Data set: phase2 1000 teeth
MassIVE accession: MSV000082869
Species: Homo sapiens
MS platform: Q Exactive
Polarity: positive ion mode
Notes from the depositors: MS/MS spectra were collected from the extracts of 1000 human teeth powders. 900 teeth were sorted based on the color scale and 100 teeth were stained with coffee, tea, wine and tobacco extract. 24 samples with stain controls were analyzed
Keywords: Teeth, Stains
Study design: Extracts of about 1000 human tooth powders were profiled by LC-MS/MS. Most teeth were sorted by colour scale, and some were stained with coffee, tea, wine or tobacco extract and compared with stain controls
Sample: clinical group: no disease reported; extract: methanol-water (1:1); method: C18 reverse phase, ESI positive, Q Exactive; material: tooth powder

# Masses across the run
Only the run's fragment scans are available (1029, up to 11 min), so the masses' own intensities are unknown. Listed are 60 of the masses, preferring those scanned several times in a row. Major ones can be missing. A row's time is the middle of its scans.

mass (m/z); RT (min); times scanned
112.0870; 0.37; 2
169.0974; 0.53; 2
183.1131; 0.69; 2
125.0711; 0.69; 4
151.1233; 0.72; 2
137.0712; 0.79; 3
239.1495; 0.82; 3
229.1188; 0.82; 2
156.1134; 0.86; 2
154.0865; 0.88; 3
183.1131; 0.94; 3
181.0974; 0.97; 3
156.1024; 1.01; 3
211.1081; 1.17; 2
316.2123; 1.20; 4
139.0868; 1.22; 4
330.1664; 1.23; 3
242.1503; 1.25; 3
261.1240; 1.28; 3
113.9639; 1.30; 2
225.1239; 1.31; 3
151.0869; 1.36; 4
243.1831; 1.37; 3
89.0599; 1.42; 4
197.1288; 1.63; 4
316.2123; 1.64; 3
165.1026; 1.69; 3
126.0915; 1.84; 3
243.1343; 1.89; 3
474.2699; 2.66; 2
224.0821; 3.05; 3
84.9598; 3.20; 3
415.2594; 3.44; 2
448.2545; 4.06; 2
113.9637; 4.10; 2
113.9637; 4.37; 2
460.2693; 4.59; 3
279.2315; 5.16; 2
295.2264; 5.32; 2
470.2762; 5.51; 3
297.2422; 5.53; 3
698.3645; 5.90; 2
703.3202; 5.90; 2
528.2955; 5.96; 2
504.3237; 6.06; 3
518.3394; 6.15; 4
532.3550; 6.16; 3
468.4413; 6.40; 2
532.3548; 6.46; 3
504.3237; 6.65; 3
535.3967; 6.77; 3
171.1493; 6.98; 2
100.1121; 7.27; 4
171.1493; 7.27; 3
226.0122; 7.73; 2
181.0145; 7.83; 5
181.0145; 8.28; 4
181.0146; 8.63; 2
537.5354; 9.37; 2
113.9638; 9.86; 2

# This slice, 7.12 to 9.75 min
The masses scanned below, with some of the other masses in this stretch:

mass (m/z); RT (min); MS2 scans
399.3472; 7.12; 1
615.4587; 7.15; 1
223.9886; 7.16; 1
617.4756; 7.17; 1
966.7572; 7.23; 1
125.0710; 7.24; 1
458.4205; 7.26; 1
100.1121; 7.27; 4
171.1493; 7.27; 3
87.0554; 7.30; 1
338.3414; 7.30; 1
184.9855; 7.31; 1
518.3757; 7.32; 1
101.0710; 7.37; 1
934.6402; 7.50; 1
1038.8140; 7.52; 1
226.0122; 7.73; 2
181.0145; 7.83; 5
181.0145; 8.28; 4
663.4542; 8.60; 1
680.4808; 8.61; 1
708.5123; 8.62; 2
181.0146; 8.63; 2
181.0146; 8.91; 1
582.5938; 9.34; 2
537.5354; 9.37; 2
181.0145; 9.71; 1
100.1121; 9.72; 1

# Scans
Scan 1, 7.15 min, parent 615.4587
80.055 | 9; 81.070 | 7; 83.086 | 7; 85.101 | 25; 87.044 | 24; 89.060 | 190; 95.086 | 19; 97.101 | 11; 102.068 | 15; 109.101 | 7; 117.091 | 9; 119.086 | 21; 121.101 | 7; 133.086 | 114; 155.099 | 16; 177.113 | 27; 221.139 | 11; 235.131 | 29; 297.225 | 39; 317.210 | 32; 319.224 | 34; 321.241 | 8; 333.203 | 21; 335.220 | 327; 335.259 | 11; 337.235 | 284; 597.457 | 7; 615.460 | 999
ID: Ion C36H64NaO6+, likely [M+Na]+ of C36H64O6; structure open. Confidence 0.89. Class: Fatty Acyls.
Fragment ions: m/z 615.460 precursor | m/z 337.235 C18H34NaO4+ | m/z 335.220 C18H32NaO4+ | m/z 333.203 C18H30NaO4+ | m/z 319.224 C18H32NaO3+ | m/z 235.131 C12H20NaO3+ | m/z 119.086 C9H11+ | m/z 95.086 C7H11+ | m/z 87.044 C4H7O2+ | m/z 85.101 C6H13+

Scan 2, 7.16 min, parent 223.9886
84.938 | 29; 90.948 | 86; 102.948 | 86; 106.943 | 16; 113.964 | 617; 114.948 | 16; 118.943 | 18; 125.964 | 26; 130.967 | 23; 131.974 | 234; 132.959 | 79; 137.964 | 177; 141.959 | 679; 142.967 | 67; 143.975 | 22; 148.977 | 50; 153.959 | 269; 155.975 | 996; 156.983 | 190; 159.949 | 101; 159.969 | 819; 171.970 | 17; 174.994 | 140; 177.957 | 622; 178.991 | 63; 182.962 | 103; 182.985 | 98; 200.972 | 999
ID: Likely inorganic or metal-containing ion. Confidence 0.80.

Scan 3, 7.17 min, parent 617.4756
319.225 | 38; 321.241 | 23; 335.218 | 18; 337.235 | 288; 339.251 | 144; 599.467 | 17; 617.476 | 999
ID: Tentative composition C36H66NaO6+. Confidence 0.68.
Fragment ions: m/z 617.476 precursor | m/z 599.467 C36H64NaO5+ | m/z 339.251 C18H36NaO4+ | m/z 337.235 C18H34NaO4+ | m/z 335.218 C18H32NaO4+ | m/z 321.241 C18H34NaO3+ | m/z 319.225 C18H32NaO3+

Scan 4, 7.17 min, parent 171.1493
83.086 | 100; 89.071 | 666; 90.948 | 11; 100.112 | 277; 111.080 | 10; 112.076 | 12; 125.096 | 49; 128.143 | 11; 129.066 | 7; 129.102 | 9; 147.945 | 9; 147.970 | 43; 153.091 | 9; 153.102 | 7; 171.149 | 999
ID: Ion C9H19N2O+, likely [M+H]+ of C9H18N2O; structure open. Confidence 0.98.
Fragment ions: m/z 171.149 precursor | m/z 125.096 C8H13O+ | m/z 100.112 C6H14N+ | m/z 89.071 C3H9N2O+ | m/z 83.086 C6H11+
Ranked candidates for C9H18N2O [M+H]+: 1-Cyclohexyl-3-ethylurea, CCNC(=O)NC1CCCCC1 0.24 | 2-amino-N-cyclohexylpropanamide, CC(N)C(=O)NC1CCCCC1 0.07 | something else 0.69

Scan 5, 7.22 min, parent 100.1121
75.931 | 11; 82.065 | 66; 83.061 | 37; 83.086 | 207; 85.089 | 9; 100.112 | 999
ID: Ion formula C6H14N+; adduct and structure open. Confidence 1.00.
Fragment ions: m/z 100.112 precursor | m/z 83.086 C6H11+

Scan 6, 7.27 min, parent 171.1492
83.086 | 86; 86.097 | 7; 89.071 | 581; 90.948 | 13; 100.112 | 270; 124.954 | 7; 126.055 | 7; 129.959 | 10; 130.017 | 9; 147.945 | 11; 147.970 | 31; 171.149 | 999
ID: Ion C9H19N2O+, likely [M+H]+ of C9H18N2O; structure open. Confidence 0.98.
Fragment ions: m/z 171.149 precursor | m/z 100.112 C6H14N+ | m/z 89.071 C3H9N2O+ | m/z 83.086 C6H11+
Ranked candidates for C9H18N2O [M+H]+: 1-Cyclohexyl-3-ethylurea, CCNC(=O)NC1CCCCC1 0.24 | 2-amino-N-cyclohexylpropanamide, CC(N)C(=O)NC1CCCCC1 0.07 | something else 0.69

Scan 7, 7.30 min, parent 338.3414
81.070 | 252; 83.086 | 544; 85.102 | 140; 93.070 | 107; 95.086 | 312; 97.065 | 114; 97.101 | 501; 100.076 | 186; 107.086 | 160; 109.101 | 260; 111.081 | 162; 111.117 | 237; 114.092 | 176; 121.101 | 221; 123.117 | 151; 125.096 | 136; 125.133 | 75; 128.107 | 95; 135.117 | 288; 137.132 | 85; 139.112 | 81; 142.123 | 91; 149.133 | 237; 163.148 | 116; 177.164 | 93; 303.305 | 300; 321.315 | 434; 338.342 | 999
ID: Ion C22H44NO+, likely [M+H]+ of C22H43NO; structure open. Confidence 0.98. Class: Fatty Acyls.
Fragment ions: m/z 338.342 precursor | m/z 321.315 C22H41O+ | m/z 303.305 C22H39+ | m/z 177.164 C13H21+ | m/z 163.148 C12H19+ | m/z 149.133 C11H17+ | m/z 142.123 C8H16NO+ | m/z 139.112 C9H15O+ | m/z 137.132 C10H17+ | m/z 135.117 C10H15+ | m/z 128.107 C7H14NO+ | m/z 125.133 C9H17+ | m/z 125.096 C8H13O+ | m/z 123.117 C9H15+ | m/z 121.101 C9H13+ | m/z 114.092 C6H12NO+ | m/z 111.117 C8H15+ | m/z 111.081 C7H11O+ | m/z 109.101 C8H13+ | m/z 107.086 C8H11+ | m/z 100.076 C5H10NO+ | m/z 97.101 C7H13+ | m/z 97.065 C6H9O+ | m/z 95.086 C7H11+ | m/z 93.070 C7H9+ | m/z 85.102 C6H13+ | m/z 83.086 C6H11+ | m/z 81.070 C6H9+

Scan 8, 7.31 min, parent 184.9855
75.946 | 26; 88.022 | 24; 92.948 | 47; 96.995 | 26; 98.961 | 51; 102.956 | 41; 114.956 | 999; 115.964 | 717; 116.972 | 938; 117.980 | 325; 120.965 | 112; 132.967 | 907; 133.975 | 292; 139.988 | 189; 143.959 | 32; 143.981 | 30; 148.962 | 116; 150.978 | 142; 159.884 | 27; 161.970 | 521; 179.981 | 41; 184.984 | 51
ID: Likely inorganic or metal-containing ion. Confidence 0.80.

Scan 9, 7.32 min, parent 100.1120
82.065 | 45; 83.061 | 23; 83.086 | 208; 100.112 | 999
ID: Ion formula C6H14N+; adduct and structure open. Confidence 1.00.
Fragment ions: m/z 100.112 precursor | m/z 83.086 C6H11+

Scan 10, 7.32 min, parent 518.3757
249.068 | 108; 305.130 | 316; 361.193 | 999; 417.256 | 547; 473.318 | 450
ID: Precursor loses C2H7N to 473.318. Ranked ion formulas (unconfirmed): C31H53NO3P+ 0.24. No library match.

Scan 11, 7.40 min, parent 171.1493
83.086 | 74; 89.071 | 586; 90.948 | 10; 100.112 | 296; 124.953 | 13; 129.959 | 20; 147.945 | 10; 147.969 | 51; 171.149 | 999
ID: Ion C9H19N2O+, likely [M+H]+ of C9H18N2O; structure open. Confidence 0.98.
Fragment ions: m/z 171.149 precursor | m/z 100.112 C6H14N+ | m/z 89.071 C3H9N2O+ | m/z 83.086 C6H11+
Ranked candidates for C9H18N2O [M+H]+: 1-Cyclohexyl-3-ethylurea, CCNC(=O)NC1CCCCC1 0.24 | 2-amino-N-cyclohexylpropanamide, CC(N)C(=O)NC1CCCCC1 0.07 | something else 0.69

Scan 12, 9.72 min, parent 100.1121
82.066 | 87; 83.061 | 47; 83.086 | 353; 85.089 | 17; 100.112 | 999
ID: Ion formula C6H14N+; adduct and structure open. Confidence 1.00.
Fragment ions: m/z 100.112 precursor | m/z 83.086 C6H11+

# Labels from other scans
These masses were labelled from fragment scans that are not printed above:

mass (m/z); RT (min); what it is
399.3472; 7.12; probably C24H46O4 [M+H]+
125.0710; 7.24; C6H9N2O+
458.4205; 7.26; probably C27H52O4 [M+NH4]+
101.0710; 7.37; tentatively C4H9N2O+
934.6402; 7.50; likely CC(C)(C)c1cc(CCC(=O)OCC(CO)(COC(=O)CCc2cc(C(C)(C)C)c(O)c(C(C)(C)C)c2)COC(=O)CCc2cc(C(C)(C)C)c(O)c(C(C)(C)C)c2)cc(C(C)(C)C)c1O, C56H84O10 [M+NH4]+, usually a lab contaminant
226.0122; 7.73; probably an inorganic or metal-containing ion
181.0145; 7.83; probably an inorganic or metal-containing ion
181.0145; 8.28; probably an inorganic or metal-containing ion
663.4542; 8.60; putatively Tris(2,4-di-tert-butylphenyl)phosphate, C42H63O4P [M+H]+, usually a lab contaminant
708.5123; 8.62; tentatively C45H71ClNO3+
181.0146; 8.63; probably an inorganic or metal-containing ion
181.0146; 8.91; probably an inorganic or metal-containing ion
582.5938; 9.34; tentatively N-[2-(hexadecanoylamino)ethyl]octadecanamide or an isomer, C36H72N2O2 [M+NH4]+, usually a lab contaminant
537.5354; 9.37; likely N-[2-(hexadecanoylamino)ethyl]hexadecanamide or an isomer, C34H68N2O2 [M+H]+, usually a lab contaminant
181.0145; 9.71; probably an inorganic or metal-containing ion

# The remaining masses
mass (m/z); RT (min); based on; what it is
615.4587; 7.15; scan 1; probably C36H64O6 [M+Na]+
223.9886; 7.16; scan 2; probably an inorganic or metal-containing ion
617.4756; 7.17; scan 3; tentatively C36H66NaO6+
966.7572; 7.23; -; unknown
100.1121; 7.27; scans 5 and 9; C6H14N+
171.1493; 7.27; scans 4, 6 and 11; probably C9H18N2O [M+H]+
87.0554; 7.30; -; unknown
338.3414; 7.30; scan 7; probably C22H43NO [M+H]+
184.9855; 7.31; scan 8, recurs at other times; probably an inorganic or metal-containing ion (perhaps background, or a peak's tail)
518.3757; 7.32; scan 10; unknown
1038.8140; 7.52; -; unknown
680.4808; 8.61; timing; probably [M+NH4]+ of the molecule that gives 663.4542 (putatively Tris(2,4-di-tert-butylphenyl)phosphate), usually a lab contaminant
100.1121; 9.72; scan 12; C6H14N+

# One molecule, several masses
- At 8.60 min, 2 masses probably come from one molecule, putatively Tris(2,4-di-tert-butylphenyl)phosphate (C42H63O4P), usually a lab contaminant: 663.4542 [M+H]+ and 680.4808 [M+NH4]+.